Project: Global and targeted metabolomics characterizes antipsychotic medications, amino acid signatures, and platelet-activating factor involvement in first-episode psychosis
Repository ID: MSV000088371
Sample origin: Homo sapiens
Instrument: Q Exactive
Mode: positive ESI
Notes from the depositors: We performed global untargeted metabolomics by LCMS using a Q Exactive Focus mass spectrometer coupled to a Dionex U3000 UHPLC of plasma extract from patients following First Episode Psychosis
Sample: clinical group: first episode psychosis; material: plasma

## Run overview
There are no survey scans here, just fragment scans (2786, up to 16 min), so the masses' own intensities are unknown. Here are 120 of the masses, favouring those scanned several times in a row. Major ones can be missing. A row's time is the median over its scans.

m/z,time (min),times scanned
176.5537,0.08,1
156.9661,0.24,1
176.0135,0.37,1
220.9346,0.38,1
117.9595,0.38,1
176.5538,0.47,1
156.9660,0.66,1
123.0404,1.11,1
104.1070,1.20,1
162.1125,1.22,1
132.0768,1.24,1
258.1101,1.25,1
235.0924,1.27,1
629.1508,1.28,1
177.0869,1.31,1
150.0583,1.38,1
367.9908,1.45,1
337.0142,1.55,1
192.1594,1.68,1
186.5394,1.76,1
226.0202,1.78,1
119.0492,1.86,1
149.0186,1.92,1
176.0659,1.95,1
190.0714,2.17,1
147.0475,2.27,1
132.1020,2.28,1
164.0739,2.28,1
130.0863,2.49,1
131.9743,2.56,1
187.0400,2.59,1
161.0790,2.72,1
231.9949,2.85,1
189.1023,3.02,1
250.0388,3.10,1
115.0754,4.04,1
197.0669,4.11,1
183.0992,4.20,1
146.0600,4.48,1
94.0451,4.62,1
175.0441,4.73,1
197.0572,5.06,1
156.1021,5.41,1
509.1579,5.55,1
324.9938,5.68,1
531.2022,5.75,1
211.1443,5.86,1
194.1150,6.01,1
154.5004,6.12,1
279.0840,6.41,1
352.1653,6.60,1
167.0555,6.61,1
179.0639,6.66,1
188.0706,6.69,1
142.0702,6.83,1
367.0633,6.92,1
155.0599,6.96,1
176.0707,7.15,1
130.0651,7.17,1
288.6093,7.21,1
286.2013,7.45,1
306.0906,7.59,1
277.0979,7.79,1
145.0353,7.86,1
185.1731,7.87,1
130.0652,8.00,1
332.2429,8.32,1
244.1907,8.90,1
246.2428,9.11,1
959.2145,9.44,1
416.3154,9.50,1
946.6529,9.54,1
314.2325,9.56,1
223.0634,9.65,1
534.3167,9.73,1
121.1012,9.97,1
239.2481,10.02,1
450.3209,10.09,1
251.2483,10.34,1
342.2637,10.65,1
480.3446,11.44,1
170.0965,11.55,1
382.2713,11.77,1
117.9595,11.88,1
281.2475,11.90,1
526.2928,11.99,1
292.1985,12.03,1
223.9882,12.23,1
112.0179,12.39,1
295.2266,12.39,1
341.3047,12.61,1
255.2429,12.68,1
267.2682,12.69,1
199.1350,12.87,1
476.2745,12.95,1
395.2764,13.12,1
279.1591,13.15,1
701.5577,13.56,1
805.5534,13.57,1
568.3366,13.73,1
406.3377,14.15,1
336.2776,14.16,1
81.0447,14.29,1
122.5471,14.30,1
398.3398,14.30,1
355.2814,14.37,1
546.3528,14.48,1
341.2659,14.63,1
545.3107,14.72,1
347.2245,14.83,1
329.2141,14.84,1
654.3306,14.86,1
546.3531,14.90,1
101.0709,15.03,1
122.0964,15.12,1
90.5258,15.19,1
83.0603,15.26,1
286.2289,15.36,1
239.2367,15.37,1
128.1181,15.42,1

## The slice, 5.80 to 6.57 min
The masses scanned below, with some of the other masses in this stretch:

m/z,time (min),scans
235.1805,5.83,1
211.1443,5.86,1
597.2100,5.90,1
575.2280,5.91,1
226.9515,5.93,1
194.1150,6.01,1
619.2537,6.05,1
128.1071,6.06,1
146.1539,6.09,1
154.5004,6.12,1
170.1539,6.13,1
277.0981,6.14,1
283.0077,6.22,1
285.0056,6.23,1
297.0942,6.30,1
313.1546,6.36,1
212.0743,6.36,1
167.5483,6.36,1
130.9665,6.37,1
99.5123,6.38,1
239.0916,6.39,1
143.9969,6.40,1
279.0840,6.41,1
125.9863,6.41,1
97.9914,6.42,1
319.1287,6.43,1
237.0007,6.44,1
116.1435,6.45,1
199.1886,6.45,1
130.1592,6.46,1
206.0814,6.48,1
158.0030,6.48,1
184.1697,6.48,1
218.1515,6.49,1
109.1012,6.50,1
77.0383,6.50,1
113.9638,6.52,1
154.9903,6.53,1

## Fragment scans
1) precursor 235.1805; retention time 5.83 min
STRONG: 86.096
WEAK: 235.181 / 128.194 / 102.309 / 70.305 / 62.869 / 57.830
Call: Ion C14H23N2O+, likely [M+H]+ of C14H22N2O; structure open. A better scan would help confirm this. Estimated probability 0.91.
Annotated peaks:
- 235.181 = C14H23N2O+ (precursor)
- 86.096 = C5H12N+

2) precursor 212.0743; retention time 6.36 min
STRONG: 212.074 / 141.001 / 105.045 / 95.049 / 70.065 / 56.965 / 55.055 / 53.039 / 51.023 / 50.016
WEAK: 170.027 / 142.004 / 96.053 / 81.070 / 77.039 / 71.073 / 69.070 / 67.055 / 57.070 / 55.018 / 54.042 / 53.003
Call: Ion formula probably C10H14NO2S+. Estimated probability 0.54.
Structure candidates for C10H13NO2S [M+H]+, most likely first:
- 1-(benzenesulfonyl)pyrrolidine, O=S(=O)(c1ccccc1)N1CCCC1 0.44
- other 0.56
Annotated peaks:
- 212.074 = C10H14NO2S+ (precursor)
- 170.027 = C7H8NO2S+ loss of C3H6
- 141.001 = C6H5O2S+ loss of C4H9N
- 95.049 = C6H7O+
- 77.039 = C6H5+
- 70.065 = C4H8N+
- 67.055 = C5H7+
- 57.070 = C4H9+
- 55.055 = C4H7+
- 55.018 = C3H3O+
- 53.039 = C4H5+
- 53.003 = C3HO+
- 51.023 = C4H3+
- 50.016 = C4H2+•

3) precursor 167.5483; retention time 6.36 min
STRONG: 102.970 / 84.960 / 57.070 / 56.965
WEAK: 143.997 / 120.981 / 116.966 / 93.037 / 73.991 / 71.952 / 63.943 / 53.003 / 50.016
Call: Reads as inorganic or metal-containing ion. Estimated probability 0.80.

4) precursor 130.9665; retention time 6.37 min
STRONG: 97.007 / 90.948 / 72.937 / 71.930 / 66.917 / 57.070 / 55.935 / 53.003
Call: Reads as inorganic or metal-containing ion. Estimated probability 0.80.

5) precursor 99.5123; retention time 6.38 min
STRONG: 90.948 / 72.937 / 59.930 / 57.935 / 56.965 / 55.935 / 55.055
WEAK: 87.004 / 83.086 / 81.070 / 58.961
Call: Unknown.

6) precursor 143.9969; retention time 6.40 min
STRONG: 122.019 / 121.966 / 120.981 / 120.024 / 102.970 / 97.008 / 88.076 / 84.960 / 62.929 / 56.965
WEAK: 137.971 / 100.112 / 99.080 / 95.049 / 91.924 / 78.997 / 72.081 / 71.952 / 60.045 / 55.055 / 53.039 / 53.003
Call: Reads as inorganic or metal-containing ion. A better scan would help confirm this. Estimated probability 0.78.

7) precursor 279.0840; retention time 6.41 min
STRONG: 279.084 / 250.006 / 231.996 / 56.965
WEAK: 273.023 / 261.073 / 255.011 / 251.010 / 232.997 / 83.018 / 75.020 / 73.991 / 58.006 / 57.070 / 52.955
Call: Likely calcium adduct ion: CaC12H19N2OS+. Estimated probability 0.59.

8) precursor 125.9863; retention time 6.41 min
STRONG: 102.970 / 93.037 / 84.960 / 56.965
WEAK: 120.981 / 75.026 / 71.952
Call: Reads as inorganic or metal-containing ion. Estimated probability 0.80.

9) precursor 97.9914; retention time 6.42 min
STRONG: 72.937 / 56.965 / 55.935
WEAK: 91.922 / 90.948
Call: Reads as inorganic or metal-containing ion. Estimated probability 0.80.

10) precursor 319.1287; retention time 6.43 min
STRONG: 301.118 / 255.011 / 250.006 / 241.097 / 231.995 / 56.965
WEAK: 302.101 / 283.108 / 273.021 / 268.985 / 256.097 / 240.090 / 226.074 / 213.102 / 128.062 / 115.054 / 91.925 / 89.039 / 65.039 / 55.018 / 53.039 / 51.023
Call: Ion formula C16H19N2O5+; adduct and structure open. A better scan would help confirm this. Much of the strong signal is not assigned to this ion.

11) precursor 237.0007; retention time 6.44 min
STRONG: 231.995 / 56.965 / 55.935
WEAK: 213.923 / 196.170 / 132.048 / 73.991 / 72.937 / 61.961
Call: Reads as inorganic or metal-containing ion. Estimated probability 0.80.

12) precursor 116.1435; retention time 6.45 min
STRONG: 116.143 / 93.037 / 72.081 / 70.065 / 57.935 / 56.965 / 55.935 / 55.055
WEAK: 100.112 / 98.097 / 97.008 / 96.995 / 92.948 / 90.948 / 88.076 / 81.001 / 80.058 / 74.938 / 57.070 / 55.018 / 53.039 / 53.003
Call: Small ions: 100.112 C6H14N+, 72.081 C4H10N+, 57.070 C4H9+.

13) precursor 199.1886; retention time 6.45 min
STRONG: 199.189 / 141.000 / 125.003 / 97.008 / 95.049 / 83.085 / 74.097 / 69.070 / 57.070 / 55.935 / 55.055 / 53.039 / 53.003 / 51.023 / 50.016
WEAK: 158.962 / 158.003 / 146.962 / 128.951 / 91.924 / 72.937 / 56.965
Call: Small ions: 74.097 C4H12N+.

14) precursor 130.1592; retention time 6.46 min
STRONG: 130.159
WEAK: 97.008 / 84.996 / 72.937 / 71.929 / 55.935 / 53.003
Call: Ion formula probably C8H20N+. A better scan would help confirm this.

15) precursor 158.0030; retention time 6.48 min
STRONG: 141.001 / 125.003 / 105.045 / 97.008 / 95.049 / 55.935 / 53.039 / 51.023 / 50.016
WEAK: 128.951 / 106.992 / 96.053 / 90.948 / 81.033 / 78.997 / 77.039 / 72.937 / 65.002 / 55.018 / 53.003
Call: No annotation.

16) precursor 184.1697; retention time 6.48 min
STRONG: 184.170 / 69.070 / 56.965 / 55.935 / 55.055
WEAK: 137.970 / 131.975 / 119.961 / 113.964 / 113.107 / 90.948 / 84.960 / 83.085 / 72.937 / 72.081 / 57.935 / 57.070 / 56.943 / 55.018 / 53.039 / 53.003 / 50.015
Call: Ion C11H22NO+, likely [M+H]+ of C11H21NO; structure open. Estimated probability 0.78.
Annotated peaks:
- 184.170 = C11H22NO+ (precursor)
- 83.085 = C6H11+
- 72.081 = C4H10N+
- 69.070 = C5H9+
- 57.070 = C4H9+
- 55.055 = C4H7+
- 55.018 = C3H3O+
- 53.039 = C4H5+
- 53.003 = C3HO+
- 50.015 = C4H2+•

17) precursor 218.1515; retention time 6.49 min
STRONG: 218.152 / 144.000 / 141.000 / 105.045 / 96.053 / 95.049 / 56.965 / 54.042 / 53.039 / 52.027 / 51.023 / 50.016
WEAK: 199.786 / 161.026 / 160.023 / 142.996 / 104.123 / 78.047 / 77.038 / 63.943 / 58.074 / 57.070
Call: Small ions: 95.049 C6H7O+, 57.070 C4H9+, 53.039 C4H5+, 51.023 C4H3+.

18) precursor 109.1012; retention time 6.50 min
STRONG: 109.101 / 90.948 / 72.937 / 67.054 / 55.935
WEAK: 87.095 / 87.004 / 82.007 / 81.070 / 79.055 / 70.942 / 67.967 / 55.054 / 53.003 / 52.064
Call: Ion formula C8H13+; adduct and structure open. May be an in-source fragment. Much of the strong signal is not assigned to this ion.

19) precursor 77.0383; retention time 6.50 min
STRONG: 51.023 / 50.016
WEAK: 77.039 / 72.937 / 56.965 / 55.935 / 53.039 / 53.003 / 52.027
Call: Ion formula probably C6H5+. Estimated probability 0.67.
Annotated peaks:
- 77.039 = C6H5+ (precursor)
- 51.023 = C4H3+ loss of C2H2
- 50.016 = C4H2+•

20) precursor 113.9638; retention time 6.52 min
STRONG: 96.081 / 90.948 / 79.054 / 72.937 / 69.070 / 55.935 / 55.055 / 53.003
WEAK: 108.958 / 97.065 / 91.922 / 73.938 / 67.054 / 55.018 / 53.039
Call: Likely iron adduct ion: FeC2H4NO+. Estimated probability 0.93.

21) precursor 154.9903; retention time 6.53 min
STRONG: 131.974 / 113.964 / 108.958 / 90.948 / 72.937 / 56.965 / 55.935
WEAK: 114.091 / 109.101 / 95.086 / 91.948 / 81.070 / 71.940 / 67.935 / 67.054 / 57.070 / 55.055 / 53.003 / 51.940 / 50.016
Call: Reads as inorganic or metal-containing ion. Estimated probability 0.80.

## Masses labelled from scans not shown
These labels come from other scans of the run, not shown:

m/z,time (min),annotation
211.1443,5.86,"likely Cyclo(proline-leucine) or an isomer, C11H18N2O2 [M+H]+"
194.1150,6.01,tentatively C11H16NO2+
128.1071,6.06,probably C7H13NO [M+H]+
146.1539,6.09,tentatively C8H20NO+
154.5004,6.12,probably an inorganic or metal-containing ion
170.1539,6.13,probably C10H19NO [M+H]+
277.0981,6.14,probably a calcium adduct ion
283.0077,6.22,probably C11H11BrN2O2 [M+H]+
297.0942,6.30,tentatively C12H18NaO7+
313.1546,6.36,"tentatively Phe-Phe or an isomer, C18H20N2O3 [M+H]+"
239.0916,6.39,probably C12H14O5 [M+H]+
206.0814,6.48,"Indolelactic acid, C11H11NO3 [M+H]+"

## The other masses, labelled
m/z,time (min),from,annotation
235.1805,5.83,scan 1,probably C14H22N2O [M+H]+
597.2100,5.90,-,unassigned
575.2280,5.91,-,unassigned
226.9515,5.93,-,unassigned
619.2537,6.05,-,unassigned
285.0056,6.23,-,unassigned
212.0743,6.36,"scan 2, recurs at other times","tentatively C10H14NO2S+ (perhaps background, or a peak's tail)"
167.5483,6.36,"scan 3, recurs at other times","probably an inorganic or metal-containing ion (perhaps background, or a peak's tail)"
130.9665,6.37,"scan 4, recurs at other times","probably an inorganic or metal-containing ion (perhaps background, or a peak's tail)"
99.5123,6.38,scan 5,unassigned
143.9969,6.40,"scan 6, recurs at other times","probably an inorganic or metal-containing ion (perhaps background, or a peak's tail)"
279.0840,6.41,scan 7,probably a calcium adduct ion
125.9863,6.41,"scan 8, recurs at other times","probably an inorganic or metal-containing ion (perhaps background, or a peak's tail)"
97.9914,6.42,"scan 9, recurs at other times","probably an inorganic or metal-containing ion (perhaps background, or a peak's tail)"
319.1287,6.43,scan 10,probably C16H19N2O5+ (the spectrum may be mixed)
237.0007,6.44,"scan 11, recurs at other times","probably an inorganic or metal-containing ion (perhaps background, or a peak's tail)"
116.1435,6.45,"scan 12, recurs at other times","unassigned (perhaps background, or a peak's tail)"
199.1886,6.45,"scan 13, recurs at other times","unassigned (perhaps background, or a peak's tail)"
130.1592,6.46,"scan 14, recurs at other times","tentatively C8H20N+ (perhaps background, or a peak's tail)"
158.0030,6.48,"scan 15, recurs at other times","unassigned (perhaps background, or a peak's tail)"
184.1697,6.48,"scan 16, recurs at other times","probably C11H21NO [M+H]+ (perhaps background, or a peak's tail)"
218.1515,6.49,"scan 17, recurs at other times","unassigned (perhaps background, or a peak's tail)"
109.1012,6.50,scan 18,probably C8H13+ (the spectrum may be mixed)
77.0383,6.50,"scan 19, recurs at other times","tentatively C6H5+ (perhaps background, or a peak's tail)"
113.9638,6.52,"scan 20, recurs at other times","probably an iron adduct ion (perhaps background, or a peak's tail)"
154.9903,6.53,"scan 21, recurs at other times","probably an inorganic or metal-containing ion (perhaps background, or a peak's tail)"